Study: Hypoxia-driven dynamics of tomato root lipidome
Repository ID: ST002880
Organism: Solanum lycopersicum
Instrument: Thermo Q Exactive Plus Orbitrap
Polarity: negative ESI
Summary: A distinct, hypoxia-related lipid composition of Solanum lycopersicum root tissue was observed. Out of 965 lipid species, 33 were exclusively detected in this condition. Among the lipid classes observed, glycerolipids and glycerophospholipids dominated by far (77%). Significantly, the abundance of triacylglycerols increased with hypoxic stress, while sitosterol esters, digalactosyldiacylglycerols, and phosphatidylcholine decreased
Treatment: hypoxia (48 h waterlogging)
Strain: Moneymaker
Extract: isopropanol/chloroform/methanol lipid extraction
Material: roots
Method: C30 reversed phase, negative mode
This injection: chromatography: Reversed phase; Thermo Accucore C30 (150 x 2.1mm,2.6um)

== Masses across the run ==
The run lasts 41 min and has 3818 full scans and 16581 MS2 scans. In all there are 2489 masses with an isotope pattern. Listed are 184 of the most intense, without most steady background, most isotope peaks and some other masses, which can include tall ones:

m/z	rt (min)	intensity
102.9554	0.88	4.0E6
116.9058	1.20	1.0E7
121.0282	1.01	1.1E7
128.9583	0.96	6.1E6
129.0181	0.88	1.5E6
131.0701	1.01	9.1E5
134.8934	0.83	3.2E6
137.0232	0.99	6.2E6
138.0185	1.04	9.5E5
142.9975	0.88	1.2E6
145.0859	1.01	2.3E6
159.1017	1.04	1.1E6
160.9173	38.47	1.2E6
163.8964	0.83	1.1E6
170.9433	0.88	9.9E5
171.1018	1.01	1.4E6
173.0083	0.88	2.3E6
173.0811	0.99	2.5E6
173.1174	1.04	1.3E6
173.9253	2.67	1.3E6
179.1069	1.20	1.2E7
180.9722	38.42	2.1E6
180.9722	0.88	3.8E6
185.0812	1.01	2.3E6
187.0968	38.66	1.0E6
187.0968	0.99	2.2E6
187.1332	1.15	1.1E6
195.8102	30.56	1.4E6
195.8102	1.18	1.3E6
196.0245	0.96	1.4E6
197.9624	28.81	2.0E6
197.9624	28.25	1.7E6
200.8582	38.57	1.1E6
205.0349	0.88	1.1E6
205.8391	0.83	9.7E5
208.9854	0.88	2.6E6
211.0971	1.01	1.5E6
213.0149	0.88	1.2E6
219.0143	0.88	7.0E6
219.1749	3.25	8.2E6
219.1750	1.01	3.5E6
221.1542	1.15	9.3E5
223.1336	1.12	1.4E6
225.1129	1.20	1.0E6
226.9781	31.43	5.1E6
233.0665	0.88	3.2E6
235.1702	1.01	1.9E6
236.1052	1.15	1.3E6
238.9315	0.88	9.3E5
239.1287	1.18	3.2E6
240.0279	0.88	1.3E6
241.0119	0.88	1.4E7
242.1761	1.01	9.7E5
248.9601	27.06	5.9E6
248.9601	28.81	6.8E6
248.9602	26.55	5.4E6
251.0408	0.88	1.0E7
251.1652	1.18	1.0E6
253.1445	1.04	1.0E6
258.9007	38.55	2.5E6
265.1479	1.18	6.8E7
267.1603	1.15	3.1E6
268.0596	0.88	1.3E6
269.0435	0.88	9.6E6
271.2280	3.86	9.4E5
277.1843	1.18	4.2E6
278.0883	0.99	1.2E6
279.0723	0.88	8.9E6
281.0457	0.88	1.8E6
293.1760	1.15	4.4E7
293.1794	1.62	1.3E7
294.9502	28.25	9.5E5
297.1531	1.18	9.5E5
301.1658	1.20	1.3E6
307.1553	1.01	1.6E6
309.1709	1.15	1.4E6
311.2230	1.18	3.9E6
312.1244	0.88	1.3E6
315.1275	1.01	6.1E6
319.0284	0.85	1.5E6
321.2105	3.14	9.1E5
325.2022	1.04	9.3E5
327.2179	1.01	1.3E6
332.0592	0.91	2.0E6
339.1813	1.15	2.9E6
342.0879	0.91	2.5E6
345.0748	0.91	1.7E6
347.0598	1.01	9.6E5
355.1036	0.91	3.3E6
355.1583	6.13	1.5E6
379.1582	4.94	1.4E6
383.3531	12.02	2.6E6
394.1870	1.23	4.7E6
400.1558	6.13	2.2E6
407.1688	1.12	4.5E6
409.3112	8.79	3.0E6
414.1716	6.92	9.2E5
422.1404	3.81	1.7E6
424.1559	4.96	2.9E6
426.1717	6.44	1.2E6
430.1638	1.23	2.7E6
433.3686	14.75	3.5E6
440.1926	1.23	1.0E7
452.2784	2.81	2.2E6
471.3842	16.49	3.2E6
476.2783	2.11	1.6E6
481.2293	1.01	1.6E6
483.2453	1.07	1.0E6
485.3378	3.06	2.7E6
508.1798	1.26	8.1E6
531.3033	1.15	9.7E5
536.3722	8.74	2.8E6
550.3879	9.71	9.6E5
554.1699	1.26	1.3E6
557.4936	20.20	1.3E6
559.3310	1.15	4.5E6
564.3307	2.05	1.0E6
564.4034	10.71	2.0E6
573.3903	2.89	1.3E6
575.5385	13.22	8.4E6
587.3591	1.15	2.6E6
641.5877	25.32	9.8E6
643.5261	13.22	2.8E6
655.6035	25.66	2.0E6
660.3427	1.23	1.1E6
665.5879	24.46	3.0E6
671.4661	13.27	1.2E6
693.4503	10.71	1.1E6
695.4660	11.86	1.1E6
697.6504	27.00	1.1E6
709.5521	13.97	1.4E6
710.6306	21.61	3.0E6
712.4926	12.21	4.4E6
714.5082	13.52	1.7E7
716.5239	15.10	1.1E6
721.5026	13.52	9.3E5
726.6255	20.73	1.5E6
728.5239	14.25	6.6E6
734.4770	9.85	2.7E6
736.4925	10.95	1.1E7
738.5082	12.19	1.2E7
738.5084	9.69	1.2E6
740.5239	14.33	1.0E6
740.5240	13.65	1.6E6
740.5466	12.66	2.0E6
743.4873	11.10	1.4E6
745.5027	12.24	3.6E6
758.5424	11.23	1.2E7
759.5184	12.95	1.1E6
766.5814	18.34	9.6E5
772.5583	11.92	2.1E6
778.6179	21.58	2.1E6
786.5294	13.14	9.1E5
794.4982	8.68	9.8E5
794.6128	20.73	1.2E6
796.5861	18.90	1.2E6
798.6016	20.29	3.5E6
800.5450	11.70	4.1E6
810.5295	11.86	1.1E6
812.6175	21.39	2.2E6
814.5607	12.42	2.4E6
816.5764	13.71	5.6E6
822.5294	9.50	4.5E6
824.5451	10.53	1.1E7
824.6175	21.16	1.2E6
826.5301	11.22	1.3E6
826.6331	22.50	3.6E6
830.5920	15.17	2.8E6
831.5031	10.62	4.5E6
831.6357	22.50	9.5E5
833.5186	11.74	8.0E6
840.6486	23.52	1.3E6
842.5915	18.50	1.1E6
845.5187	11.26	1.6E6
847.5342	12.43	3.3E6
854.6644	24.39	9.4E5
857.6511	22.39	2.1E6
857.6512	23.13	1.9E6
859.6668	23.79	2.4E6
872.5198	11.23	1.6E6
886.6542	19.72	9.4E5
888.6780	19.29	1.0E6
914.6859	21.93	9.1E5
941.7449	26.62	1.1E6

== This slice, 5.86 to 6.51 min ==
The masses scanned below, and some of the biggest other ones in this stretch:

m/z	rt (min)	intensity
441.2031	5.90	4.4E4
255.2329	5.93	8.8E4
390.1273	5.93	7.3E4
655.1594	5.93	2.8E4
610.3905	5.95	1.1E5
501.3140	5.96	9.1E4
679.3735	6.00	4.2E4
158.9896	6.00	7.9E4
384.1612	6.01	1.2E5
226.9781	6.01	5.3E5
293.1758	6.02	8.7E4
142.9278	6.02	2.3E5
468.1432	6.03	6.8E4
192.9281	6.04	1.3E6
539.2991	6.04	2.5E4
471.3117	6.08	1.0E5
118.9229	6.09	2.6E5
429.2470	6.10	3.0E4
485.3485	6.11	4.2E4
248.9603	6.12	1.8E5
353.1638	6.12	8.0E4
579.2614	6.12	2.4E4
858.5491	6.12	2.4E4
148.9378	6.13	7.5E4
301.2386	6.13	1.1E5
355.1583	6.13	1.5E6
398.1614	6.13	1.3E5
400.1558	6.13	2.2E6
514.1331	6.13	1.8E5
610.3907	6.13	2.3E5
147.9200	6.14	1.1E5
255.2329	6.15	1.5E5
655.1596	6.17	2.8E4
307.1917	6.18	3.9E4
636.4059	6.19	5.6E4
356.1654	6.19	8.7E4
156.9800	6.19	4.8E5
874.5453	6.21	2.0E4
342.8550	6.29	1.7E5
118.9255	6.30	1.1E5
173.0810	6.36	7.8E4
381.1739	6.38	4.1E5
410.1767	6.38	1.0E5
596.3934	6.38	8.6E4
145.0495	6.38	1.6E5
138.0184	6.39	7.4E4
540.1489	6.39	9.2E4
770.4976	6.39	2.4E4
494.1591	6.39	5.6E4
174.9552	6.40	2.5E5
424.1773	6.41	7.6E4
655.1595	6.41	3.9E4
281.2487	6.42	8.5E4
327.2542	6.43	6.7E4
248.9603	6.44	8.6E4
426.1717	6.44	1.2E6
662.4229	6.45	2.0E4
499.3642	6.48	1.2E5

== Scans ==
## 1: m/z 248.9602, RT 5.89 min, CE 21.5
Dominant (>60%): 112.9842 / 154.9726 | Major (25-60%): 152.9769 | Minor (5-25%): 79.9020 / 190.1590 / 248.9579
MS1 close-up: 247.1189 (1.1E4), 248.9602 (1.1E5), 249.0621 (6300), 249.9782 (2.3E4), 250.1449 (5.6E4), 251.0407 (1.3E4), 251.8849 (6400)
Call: Likely inorganic or metal-containing ion. Estimated probability 0.80.

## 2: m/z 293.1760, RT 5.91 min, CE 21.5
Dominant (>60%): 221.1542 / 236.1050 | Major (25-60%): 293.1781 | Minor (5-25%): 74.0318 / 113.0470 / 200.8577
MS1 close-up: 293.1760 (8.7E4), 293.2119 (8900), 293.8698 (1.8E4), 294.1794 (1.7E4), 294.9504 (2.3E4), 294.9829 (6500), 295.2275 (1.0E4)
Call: Candidate ion formulas, none certain: C17H25O4-, score 0.89.

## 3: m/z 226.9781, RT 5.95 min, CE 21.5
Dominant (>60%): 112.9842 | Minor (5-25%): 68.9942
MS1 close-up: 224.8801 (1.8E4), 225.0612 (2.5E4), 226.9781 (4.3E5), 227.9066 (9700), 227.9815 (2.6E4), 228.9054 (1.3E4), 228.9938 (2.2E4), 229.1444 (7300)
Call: Likely inorganic or metal-containing ion. This scan alone may not settle the call. Estimated probability 0.78.

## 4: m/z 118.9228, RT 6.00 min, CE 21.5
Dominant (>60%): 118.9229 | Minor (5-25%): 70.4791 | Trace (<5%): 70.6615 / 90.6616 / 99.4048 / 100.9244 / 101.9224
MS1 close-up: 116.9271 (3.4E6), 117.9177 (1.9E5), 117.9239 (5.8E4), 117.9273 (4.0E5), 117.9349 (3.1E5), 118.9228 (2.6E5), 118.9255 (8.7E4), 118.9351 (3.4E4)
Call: Likely inorganic or metal-containing ion. This scan alone may not settle the call. Estimated probability 0.78.

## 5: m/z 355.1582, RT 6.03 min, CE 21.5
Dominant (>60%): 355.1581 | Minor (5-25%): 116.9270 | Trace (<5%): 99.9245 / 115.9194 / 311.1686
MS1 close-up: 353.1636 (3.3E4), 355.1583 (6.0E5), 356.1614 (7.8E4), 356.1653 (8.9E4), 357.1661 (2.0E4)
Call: Probably not a sample metabolite as such: iron adduct ion, FeC17H31O4-. Estimated probability 0.54.

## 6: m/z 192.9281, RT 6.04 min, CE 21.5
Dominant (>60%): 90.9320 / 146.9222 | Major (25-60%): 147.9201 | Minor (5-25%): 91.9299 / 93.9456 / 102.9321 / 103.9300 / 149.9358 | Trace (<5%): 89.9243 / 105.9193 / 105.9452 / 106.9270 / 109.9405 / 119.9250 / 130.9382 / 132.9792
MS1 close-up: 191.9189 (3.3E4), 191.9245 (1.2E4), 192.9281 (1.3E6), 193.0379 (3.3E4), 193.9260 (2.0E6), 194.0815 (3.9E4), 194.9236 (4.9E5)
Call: Likely inorganic or metal-containing ion. Estimated probability 0.80.

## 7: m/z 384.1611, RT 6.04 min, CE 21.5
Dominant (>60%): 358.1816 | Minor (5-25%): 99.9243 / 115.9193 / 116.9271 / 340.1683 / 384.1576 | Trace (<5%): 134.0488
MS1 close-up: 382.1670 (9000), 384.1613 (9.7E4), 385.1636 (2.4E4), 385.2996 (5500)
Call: Probably not a sample metabolite as such: iron adduct ion, FeC18H32O5-. Estimated probability 0.64.

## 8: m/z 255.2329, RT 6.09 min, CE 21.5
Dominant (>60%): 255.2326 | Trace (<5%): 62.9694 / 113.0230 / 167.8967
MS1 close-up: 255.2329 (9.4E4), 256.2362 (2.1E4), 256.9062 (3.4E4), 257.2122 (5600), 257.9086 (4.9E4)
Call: Tentative composition C16H31O2-.

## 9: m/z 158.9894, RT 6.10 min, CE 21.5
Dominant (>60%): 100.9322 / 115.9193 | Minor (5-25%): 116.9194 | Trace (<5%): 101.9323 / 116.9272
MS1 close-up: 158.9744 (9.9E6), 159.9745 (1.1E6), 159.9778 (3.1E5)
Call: Likely inorganic or metal-containing ion. Estimated probability 0.80. The spectrum may be mixed.

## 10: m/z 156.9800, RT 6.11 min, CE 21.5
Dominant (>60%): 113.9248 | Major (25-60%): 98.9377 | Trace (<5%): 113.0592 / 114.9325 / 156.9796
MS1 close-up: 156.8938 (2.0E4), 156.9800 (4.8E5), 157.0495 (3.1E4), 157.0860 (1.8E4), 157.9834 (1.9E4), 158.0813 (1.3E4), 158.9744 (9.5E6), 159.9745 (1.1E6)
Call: Likely inorganic or metal-containing ion. Estimated probability 0.80.

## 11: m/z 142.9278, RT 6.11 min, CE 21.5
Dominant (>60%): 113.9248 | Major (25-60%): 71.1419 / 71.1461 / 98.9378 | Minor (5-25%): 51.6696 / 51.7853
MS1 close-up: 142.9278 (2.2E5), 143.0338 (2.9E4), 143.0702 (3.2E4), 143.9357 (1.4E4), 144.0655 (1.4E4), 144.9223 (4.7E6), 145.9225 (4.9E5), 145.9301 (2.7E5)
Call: Likely inorganic or metal-containing ion. This scan alone may not settle the call. Estimated probability 0.78.

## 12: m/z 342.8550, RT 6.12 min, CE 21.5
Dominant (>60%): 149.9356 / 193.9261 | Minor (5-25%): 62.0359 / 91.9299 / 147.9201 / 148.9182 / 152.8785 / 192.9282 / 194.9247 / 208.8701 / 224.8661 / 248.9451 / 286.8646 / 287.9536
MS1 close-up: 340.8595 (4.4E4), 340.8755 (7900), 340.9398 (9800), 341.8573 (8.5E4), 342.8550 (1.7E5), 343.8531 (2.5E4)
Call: Likely inorganic or metal-containing ion. Estimated probability 0.80.

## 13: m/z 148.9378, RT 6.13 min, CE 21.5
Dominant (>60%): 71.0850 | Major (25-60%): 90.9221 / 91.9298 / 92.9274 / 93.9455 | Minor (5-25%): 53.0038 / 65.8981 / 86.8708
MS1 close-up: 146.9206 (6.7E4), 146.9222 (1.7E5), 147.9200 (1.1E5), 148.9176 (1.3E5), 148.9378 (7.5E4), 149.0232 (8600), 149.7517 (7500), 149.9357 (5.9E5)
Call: Likely inorganic or metal-containing ion. Estimated probability 0.80. The spectrum may be mixed.

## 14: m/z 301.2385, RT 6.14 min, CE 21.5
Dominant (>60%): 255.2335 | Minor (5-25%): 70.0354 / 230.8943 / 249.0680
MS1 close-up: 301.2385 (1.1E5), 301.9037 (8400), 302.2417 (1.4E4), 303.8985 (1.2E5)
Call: The ion is C17H33O4-. Estimated probability 1.00.

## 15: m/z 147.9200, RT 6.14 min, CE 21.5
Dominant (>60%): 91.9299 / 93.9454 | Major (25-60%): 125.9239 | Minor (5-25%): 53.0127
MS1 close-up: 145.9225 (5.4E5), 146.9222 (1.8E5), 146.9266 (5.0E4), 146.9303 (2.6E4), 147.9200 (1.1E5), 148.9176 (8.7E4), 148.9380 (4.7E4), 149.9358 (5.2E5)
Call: Likely inorganic or metal-containing ion. Estimated probability 0.65.

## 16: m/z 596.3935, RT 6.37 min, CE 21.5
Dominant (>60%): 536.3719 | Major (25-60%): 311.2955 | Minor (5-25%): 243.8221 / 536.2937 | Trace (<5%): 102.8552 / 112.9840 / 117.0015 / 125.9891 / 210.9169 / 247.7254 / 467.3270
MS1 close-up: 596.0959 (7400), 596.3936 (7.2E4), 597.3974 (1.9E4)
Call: Assigned product ions: 536.3719 C27H55NO7P-, 311.2955 C20H39O2-. Fragments are those of a lysophosphatidylcholine. Mass fits LPC 20:0, C28H58NO7P, as [M+HCOO]-.

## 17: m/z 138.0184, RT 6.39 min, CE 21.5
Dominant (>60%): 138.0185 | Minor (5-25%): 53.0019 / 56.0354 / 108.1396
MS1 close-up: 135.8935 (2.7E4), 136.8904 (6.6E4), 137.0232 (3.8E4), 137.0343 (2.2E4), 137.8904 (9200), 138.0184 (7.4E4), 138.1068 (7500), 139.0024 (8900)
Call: Likely inorganic or metal-containing ion. This scan alone may not settle the call. Estimated probability 0.78.

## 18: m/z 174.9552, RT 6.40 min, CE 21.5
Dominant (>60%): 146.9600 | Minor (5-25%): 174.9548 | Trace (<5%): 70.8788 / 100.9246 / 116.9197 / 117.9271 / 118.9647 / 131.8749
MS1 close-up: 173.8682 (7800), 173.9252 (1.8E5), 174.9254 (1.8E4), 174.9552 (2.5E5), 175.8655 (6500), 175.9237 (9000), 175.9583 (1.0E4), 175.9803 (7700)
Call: Likely inorganic or metal-containing ion. Estimated probability 0.80.

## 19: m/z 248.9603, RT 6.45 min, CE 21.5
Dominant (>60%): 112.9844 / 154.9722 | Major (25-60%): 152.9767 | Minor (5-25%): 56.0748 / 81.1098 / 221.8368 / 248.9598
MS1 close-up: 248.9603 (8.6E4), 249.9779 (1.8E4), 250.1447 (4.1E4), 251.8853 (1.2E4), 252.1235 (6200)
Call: Likely inorganic or metal-containing ion. Estimated probability 0.80.

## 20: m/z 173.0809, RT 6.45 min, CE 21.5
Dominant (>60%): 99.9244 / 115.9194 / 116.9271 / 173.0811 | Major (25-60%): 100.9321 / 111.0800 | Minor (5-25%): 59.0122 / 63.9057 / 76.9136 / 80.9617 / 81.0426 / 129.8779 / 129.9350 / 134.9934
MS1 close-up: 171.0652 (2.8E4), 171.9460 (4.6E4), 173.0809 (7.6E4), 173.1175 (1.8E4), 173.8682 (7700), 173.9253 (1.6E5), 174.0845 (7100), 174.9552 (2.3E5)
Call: Likely inorganic or metal-containing ion. Estimated probability 0.80.

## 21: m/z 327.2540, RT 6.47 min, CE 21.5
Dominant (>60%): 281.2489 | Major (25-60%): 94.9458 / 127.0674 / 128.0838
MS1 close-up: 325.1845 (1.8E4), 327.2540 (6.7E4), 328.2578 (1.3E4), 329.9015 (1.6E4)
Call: The ion is C19H35O4-. Estimated probability 0.93.

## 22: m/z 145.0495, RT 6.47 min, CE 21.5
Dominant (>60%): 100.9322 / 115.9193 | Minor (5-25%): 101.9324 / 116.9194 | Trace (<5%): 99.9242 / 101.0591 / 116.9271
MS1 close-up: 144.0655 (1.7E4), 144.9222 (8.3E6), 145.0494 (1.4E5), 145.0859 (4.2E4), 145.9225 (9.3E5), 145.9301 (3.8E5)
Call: Likely inorganic or metal-containing ion. Estimated probability 0.80. The spectrum may be mixed.

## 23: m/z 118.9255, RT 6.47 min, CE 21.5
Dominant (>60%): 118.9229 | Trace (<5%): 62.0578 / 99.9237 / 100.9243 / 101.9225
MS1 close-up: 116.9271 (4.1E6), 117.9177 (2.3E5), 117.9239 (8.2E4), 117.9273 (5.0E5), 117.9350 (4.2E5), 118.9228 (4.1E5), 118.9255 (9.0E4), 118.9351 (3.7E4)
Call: Likely inorganic or metal-containing ion. Estimated probability 0.80.

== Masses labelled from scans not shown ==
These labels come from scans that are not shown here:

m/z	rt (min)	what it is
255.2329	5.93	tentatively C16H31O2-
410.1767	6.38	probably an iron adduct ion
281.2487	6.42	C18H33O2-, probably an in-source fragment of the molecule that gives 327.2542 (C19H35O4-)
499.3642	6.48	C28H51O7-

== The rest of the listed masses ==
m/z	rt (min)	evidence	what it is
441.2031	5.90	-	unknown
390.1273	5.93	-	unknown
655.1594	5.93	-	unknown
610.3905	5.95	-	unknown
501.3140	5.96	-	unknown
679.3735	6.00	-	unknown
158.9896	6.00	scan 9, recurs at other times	probably an inorganic or metal-containing ion (perhaps background, or a peak's tail)
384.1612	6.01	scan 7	probably an iron adduct ion
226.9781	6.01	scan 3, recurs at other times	probably an inorganic or metal-containing ion (perhaps background, or a peak's tail)
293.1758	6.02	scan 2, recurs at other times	unknown (perhaps background, or a peak's tail)
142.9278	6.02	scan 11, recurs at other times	probably an inorganic or metal-containing ion (perhaps background, or a peak's tail)
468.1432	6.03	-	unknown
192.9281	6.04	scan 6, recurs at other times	probably an inorganic or metal-containing ion (perhaps background, or a peak's tail)
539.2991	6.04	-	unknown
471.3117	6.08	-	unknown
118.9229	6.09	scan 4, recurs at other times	probably an inorganic or metal-containing ion (perhaps background, or a peak's tail)
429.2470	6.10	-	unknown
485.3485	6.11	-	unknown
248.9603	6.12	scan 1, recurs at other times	probably an inorganic or metal-containing ion (perhaps background, or a peak's tail)
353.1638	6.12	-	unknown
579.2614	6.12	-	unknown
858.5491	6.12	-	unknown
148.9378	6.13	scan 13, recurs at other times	probably an inorganic or metal-containing ion (perhaps background, or a peak's tail)
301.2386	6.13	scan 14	C17H33O4-
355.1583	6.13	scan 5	probably an iron adduct ion
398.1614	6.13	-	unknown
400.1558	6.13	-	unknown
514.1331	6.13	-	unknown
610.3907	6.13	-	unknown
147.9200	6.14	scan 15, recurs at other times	probably an inorganic or metal-containing ion (perhaps background, or a peak's tail)
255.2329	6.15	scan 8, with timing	C16H31O2-, probably an in-source fragment of the molecule that gives 301.2386 (C17H33O4-)
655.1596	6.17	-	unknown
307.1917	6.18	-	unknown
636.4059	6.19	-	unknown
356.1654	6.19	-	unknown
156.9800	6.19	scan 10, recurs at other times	probably an inorganic or metal-containing ion (perhaps background, or a peak's tail)
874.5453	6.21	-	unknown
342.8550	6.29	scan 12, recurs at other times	probably an inorganic or metal-containing ion (perhaps background, or a peak's tail)
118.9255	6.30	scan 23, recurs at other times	probably an inorganic or metal-containing ion (perhaps background, or a peak's tail)
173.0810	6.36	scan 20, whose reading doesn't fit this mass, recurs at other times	unknown (perhaps background, or a peak's tail)
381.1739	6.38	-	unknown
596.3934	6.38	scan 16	LPC 20:0, C28H58NO7P [M+HCOO]-
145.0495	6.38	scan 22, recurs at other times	probably an inorganic or metal-containing ion (perhaps background, or a peak's tail)
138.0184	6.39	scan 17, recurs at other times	probably an inorganic or metal-containing ion (perhaps background, or a peak's tail)
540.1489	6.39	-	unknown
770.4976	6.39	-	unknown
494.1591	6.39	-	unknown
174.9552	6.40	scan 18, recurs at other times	probably an inorganic or metal-containing ion (perhaps background, or a peak's tail)
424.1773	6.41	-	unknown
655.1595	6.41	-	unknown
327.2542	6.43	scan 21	C19H35O4-
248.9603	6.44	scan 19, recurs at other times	probably an inorganic or metal-containing ion (perhaps background, or a peak's tail)
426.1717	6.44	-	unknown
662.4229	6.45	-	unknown